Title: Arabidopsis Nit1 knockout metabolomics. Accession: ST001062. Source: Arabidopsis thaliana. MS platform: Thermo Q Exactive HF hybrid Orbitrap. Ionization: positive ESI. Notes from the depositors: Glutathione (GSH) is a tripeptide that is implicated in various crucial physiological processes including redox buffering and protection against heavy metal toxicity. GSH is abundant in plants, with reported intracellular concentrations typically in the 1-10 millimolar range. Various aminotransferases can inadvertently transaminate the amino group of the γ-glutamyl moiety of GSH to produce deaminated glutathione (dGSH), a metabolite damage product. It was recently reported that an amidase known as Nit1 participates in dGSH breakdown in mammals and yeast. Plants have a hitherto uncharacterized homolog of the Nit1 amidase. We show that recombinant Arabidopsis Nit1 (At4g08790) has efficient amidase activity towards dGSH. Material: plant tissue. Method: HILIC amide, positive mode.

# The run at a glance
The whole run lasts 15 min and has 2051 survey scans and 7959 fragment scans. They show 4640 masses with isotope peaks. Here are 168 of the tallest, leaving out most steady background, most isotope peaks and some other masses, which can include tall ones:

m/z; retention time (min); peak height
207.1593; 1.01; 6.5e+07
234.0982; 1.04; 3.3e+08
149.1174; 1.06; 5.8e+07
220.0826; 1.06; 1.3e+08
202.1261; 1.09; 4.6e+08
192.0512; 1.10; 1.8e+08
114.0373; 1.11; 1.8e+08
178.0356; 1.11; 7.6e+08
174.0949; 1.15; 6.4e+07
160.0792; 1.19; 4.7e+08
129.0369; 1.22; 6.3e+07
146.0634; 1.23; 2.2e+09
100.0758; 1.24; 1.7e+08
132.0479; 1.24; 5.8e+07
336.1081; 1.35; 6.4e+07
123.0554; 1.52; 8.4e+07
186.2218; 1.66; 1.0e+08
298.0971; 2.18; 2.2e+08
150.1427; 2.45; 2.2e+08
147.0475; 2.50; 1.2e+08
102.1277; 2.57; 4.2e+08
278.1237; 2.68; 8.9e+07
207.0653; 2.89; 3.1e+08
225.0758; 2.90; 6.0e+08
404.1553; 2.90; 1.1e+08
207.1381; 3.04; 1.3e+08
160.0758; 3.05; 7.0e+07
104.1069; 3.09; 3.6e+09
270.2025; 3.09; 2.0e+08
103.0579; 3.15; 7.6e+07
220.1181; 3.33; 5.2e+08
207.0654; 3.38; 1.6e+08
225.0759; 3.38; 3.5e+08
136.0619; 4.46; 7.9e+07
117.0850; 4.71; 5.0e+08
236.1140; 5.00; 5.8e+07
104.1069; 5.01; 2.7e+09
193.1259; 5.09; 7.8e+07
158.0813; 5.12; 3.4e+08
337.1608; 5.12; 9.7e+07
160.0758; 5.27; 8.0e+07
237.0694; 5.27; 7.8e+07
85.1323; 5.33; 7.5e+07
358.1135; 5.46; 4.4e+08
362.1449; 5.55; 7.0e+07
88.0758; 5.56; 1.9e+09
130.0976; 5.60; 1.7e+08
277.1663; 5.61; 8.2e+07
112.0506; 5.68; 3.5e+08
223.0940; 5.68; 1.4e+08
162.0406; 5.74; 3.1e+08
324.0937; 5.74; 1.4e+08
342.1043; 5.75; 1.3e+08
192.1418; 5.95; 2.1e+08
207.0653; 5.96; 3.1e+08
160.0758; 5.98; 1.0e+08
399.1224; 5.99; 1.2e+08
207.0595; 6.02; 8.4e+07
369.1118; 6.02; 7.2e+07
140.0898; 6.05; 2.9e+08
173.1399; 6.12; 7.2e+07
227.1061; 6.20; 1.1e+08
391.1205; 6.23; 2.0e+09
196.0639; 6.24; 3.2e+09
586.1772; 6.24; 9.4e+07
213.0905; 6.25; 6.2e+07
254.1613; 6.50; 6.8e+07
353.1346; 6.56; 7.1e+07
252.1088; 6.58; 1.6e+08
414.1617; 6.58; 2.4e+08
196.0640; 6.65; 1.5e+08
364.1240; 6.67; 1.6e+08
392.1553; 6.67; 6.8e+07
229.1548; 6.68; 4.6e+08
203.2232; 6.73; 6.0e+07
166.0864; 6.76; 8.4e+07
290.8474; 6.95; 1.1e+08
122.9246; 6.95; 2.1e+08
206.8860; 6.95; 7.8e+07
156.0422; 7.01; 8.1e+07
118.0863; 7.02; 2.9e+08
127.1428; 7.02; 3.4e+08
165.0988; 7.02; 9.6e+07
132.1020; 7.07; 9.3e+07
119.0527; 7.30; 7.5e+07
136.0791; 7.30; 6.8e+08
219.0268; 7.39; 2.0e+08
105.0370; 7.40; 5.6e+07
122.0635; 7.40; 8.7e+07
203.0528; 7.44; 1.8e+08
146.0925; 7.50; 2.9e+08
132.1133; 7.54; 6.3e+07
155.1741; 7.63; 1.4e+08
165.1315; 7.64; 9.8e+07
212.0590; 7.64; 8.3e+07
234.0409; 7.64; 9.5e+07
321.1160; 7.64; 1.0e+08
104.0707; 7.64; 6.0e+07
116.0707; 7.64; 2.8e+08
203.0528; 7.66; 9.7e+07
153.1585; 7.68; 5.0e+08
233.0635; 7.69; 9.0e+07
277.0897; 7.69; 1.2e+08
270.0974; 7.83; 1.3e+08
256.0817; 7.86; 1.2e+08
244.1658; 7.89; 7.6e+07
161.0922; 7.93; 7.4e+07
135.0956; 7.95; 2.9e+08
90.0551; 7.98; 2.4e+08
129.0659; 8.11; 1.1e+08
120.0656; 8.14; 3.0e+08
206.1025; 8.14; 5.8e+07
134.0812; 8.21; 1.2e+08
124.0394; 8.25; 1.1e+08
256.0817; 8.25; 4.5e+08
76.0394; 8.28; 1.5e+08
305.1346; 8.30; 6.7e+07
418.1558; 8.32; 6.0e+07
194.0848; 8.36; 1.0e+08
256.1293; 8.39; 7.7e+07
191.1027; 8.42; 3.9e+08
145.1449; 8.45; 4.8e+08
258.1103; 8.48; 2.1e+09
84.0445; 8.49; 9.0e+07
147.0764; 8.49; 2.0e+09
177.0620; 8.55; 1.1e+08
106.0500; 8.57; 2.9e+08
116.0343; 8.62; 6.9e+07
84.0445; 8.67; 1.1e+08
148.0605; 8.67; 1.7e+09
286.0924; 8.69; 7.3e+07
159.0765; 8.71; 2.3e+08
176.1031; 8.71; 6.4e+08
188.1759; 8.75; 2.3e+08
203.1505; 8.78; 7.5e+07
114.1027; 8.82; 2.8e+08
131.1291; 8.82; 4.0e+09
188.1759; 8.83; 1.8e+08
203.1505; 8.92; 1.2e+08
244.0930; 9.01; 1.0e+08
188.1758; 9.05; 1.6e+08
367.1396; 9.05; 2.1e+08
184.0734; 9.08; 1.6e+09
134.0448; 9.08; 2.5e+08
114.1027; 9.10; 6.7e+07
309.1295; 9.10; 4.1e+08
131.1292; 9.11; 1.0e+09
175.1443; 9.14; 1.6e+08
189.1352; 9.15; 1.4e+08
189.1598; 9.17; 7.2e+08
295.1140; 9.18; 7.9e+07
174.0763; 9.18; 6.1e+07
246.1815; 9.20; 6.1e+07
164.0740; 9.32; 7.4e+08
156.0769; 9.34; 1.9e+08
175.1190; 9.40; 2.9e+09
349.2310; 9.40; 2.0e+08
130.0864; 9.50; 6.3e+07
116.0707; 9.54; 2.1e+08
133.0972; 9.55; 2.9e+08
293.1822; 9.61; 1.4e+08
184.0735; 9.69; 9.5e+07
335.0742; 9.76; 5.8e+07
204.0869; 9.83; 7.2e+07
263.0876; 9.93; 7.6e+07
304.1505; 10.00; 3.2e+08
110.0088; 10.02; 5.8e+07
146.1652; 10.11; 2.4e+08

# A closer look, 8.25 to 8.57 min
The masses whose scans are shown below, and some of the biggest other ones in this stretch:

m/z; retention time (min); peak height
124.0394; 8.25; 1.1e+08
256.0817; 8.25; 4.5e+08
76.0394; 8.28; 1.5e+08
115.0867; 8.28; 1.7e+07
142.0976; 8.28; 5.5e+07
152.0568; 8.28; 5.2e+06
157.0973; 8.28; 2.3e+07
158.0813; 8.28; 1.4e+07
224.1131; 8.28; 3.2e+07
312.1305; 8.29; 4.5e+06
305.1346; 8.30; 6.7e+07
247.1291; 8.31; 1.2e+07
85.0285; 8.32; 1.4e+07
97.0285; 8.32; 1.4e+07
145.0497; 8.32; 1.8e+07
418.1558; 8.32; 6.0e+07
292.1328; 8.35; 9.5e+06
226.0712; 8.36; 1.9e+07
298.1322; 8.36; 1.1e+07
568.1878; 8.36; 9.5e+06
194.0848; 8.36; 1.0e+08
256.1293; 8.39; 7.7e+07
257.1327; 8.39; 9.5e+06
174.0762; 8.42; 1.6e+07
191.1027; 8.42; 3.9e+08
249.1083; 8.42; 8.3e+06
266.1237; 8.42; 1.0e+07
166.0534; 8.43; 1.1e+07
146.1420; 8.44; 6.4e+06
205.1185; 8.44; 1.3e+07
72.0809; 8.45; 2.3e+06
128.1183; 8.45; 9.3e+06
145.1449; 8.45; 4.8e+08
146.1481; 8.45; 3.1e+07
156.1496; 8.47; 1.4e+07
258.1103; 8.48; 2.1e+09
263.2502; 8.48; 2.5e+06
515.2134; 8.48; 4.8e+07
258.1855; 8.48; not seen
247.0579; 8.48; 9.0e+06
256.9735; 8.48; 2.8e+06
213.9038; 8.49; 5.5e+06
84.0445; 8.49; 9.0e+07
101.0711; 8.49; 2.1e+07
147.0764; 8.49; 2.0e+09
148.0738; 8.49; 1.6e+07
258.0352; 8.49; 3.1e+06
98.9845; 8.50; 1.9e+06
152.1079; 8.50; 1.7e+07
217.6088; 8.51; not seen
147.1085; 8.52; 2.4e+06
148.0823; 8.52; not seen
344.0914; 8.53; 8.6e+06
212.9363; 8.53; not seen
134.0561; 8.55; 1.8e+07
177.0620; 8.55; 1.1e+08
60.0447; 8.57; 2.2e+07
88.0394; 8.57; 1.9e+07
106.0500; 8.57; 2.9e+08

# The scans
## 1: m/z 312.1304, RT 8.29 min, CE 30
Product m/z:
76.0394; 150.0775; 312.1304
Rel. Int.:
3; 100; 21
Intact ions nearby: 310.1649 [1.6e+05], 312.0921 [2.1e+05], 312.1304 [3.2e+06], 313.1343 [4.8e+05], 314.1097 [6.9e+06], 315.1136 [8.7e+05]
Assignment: Likely formula C12H17N5O5 ([M+H]+, ion C12H18N5O5+). (p = 0.97).
Candidates for C12H17N5O5 [M+H]+, with the chance of each: CNc1ncnc2c1ncn2C1OC(CO)C(O)C(O)C1O: 15% | Cn1cnc2c(ncn2C2OC(CO)C(O)C(O)C2O)c1=N: 4% | something else: 81%

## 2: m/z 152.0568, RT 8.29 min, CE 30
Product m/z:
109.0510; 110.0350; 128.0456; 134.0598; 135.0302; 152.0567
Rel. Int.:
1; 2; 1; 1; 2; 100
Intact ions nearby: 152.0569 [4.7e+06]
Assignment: Ion formula C5H6N5O+; adduct and structure open. (p = 1.00)

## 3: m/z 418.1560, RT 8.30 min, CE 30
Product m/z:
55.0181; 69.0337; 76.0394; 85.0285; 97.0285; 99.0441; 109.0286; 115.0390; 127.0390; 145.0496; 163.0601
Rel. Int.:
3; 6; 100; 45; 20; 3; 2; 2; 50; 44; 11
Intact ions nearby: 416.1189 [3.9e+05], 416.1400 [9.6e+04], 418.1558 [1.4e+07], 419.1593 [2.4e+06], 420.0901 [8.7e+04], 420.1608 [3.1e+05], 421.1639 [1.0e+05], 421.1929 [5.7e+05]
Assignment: Ion formula C14H28NO13+; adduct and structure open. This ion alone may not settle the call. (p = 0.96)

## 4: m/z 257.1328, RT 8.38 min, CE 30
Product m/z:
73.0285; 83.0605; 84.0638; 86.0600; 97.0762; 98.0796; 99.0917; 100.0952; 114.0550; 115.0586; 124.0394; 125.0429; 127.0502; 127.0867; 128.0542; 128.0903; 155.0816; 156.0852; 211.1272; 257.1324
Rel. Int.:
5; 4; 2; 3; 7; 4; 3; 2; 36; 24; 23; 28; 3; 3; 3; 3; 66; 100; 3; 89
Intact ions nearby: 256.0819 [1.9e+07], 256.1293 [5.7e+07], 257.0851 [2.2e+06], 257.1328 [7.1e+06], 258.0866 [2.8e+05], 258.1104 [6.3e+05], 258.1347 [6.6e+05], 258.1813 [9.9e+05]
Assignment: Ion formula C11H18N3O4+; adduct and structure open. What was isolated is the M+1 isotope of that ion. (p = 0.94)

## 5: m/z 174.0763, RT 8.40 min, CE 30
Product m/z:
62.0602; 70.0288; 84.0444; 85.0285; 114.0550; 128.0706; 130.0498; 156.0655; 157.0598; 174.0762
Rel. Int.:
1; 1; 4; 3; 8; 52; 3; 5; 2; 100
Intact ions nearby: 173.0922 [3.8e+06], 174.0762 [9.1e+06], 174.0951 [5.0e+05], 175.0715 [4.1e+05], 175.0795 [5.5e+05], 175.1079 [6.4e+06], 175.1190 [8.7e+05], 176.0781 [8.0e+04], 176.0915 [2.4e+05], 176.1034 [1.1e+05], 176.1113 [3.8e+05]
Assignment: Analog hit: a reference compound | CCC(NC(CC(=O)O)C(=O)O)C(=O)O | [M+H]+ | delta -46.0055 | -CH2O2. 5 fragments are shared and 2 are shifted. Formula C7H11NO4, [M+H]+. Treat the relationship as a lead only.

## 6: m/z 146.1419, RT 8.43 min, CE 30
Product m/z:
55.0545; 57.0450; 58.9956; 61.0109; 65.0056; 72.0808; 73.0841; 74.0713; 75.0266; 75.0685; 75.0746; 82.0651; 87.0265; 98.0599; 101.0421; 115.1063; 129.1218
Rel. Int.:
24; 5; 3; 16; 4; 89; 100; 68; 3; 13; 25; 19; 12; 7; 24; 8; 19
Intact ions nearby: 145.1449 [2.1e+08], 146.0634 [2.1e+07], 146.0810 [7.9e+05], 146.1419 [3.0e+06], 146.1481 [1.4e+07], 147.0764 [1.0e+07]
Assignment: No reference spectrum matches. Formula: undetermined. Small ions: 74.0713 C2H8N3+, 72.0808 C4H10N+. The spectrum may be mixed.

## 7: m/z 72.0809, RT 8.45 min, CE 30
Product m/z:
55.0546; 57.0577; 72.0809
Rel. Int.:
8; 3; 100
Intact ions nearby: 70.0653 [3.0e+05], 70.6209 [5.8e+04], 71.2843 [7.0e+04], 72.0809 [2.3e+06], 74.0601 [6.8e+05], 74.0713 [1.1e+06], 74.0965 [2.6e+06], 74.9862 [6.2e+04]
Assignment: Ion formula C4H10N+; adduct and structure open. (p = 1.00)

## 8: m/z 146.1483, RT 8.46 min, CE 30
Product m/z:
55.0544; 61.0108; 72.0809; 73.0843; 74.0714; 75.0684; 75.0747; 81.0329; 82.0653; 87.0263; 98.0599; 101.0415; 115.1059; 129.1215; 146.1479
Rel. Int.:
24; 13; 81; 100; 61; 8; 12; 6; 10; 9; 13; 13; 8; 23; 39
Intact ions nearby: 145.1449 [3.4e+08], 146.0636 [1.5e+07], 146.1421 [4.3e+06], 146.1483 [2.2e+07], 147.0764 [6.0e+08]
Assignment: Ion formula C6H17N4+; adduct and structure open. What was isolated is the M+1 isotope of that ion. The spectrum may be mixed.

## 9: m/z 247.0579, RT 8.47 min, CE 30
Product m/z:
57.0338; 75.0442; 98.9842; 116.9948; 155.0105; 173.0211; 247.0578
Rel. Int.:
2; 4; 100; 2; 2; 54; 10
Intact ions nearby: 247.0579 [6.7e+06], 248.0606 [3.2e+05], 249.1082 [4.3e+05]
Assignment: Likely glycero-3-phospho-(1'-glycerol), O=P(O)(OCC(O)CO)OCC(O)CO (C6H15O8P, [M+H]+). (p = 0.72).
Candidates for C6H15O8P [M+H]+, with the chance of each: glycero-3-phospho-(1'-glycerol), O=P(O)(OCC(O)CO)OCC(O)CO: 72% | O=P(O)(OCC(O)CO)OC(CO)CO: 4% | something else: 24%

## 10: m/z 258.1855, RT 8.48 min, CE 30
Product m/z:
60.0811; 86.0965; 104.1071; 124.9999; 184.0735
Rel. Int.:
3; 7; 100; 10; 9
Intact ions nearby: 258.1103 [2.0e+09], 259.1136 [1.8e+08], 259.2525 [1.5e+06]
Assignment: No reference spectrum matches. Formula candidates: C17H24NO+, score 0.87. Small ions: 86.0965 C5H12N+.

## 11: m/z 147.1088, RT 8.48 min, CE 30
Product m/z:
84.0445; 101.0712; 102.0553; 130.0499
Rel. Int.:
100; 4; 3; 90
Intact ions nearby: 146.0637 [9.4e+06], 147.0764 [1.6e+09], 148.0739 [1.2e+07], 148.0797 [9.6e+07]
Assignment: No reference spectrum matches. Formula: undetermined. The spectrum may be mixed.

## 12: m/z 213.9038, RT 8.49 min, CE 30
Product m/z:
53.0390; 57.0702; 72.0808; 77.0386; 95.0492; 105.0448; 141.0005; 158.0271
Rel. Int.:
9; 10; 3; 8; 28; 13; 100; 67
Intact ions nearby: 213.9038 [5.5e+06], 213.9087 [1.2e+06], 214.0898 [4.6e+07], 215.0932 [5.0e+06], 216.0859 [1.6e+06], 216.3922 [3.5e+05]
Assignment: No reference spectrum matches. Formula: undetermined. The spectrum may be mixed.

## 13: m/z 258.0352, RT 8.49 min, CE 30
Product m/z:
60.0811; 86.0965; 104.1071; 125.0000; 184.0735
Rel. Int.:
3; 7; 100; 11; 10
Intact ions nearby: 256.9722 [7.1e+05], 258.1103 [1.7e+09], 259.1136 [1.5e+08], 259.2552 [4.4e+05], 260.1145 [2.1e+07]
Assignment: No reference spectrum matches. Formula: undetermined. The spectrum may be mixed.

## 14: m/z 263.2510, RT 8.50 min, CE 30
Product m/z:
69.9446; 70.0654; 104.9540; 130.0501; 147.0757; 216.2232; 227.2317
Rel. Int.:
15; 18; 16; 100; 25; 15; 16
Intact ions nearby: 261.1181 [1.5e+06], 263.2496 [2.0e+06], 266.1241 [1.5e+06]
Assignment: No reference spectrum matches. Formula: undetermined.

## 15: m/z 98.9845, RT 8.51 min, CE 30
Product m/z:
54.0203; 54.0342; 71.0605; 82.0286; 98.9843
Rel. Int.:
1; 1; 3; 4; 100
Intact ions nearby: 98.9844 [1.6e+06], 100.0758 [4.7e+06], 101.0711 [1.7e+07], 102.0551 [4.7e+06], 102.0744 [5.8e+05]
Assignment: Appears at about the same time as scan 9, which has this ion among its fragments, so it may be a piece broken off in the ion source. Without that clue: Ion formula H4O4P+; adduct and structure open. May be an in-source fragment.

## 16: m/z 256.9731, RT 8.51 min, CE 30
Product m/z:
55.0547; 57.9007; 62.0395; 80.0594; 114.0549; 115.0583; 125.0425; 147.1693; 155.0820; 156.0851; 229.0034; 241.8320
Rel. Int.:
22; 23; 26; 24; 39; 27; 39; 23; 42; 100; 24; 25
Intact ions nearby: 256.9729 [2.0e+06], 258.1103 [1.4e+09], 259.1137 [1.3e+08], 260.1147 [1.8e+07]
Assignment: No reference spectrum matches. Formula: undetermined. Small ions: 55.0547 C4H7+.

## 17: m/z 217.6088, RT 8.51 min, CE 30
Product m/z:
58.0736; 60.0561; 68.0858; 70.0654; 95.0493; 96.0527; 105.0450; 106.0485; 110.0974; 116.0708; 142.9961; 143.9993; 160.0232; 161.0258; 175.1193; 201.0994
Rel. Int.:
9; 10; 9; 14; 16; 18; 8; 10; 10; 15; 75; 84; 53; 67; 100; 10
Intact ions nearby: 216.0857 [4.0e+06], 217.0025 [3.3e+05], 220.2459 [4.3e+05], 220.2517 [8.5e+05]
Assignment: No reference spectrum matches. Formula: undetermined.

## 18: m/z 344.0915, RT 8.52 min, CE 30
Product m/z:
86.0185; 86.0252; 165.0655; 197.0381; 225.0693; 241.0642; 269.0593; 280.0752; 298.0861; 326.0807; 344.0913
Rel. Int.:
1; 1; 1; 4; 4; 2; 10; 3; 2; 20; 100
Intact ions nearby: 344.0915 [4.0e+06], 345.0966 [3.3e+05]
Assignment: Tentative composition C13H18N3O6S+. This scan alone may not settle the call. (p = 0.71)

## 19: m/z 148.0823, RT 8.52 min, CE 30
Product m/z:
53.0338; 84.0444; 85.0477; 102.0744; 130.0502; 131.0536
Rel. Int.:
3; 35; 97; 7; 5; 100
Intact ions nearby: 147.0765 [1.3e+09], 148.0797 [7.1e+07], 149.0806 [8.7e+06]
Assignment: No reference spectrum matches. Formula: undetermined.

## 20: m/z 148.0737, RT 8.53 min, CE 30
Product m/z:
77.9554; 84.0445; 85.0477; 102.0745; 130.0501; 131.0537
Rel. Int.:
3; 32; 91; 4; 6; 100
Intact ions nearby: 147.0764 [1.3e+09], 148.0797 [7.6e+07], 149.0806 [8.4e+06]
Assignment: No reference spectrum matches. Formula: undetermined. Small ions: 84.0445 C4H6NO+. The spectrum may be mixed.

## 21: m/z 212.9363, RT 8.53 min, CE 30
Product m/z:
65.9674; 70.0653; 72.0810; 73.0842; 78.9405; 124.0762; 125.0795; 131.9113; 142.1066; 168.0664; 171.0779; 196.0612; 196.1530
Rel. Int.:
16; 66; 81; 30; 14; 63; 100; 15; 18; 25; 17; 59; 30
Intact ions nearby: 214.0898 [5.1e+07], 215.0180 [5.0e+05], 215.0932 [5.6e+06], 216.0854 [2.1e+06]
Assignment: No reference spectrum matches. Formula: undetermined.

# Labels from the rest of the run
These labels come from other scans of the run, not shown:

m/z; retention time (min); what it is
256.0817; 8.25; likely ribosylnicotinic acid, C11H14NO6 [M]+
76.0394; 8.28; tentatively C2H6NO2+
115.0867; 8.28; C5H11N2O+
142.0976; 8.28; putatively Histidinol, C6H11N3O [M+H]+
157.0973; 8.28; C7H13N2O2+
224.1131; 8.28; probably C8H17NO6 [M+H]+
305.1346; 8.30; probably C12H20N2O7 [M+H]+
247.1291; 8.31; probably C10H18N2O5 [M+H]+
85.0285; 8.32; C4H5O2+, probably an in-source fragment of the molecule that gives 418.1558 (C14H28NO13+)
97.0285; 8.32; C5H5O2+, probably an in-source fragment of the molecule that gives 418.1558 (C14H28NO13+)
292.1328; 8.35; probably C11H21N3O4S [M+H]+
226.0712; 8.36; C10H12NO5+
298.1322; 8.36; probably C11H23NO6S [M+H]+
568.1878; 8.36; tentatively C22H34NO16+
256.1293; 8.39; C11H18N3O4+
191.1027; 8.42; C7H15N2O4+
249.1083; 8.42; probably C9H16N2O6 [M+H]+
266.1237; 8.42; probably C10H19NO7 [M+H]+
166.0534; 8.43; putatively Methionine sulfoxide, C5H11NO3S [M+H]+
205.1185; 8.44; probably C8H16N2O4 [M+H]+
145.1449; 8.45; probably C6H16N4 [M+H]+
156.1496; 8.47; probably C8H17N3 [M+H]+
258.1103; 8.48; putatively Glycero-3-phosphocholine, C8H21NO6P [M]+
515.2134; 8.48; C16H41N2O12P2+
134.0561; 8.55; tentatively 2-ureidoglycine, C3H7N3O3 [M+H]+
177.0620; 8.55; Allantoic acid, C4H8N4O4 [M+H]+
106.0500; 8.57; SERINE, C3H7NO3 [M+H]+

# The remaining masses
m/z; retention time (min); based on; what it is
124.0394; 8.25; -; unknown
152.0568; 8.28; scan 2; C5H6N5O+
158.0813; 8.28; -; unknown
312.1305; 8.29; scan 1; probably C12H17N5O5 [M+H]+
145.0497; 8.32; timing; probably an in-source fragment of the molecule that gives 418.1558 (C14H28NO13+)
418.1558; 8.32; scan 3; probably C14H28NO13+
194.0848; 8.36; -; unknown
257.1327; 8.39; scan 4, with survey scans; probably an isotope peak of 256.1293
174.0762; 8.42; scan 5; probably C7H11NO4 [M+H]+
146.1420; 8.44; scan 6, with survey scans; probably an isotope peak of 145.1449
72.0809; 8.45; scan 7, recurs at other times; C4H10N+ (perhaps background, or a peak's tail)
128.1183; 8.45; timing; probably [M+H-NH3]+ of the molecule that gives 145.1449 (C6H16N4)
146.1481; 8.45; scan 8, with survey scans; probably an isotope peak of 145.1449
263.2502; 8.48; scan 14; unknown
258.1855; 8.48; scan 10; unknown
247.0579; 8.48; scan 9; likely glycero-3-phospho-(1'-glycerol), C6H15O8P [M+H]+
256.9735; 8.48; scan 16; unknown
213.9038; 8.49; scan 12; unknown
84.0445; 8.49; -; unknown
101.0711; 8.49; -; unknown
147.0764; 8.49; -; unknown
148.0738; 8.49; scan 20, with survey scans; probably an isotope peak of 147.0764
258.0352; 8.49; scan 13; unknown
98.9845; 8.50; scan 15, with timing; H4O4P+, probably an in-source fragment of the molecule that gives 247.0579 (likely glycero-3-phospho-(1'-glycerol))
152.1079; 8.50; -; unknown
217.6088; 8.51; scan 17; unknown
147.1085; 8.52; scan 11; unknown
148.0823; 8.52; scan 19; unknown
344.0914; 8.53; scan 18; tentatively C13H18N3O6S+
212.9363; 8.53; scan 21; unknown
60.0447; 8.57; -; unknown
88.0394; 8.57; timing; probably [M+H-H2O]+ of the molecule that gives 106.0500 (SERINE)

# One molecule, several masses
- At 8.45 min, 2 masses probably come from one molecule, C6H16N4: 145.1449 [M+H]+ and 128.1183 [M+H-NH3]+.
- At 8.48 min, 2 masses probably come from one molecule, likely glycero-3-phospho-(1'-glycerol) (C6H15O8P): 247.0579 [M+H]+ and 98.9845 fragment.
- At 8.57 min, 2 masses probably come from one molecule, SERINE (C3H7NO3): 106.0500 [M+H]+ and 88.0394 [M+H-H2O]+.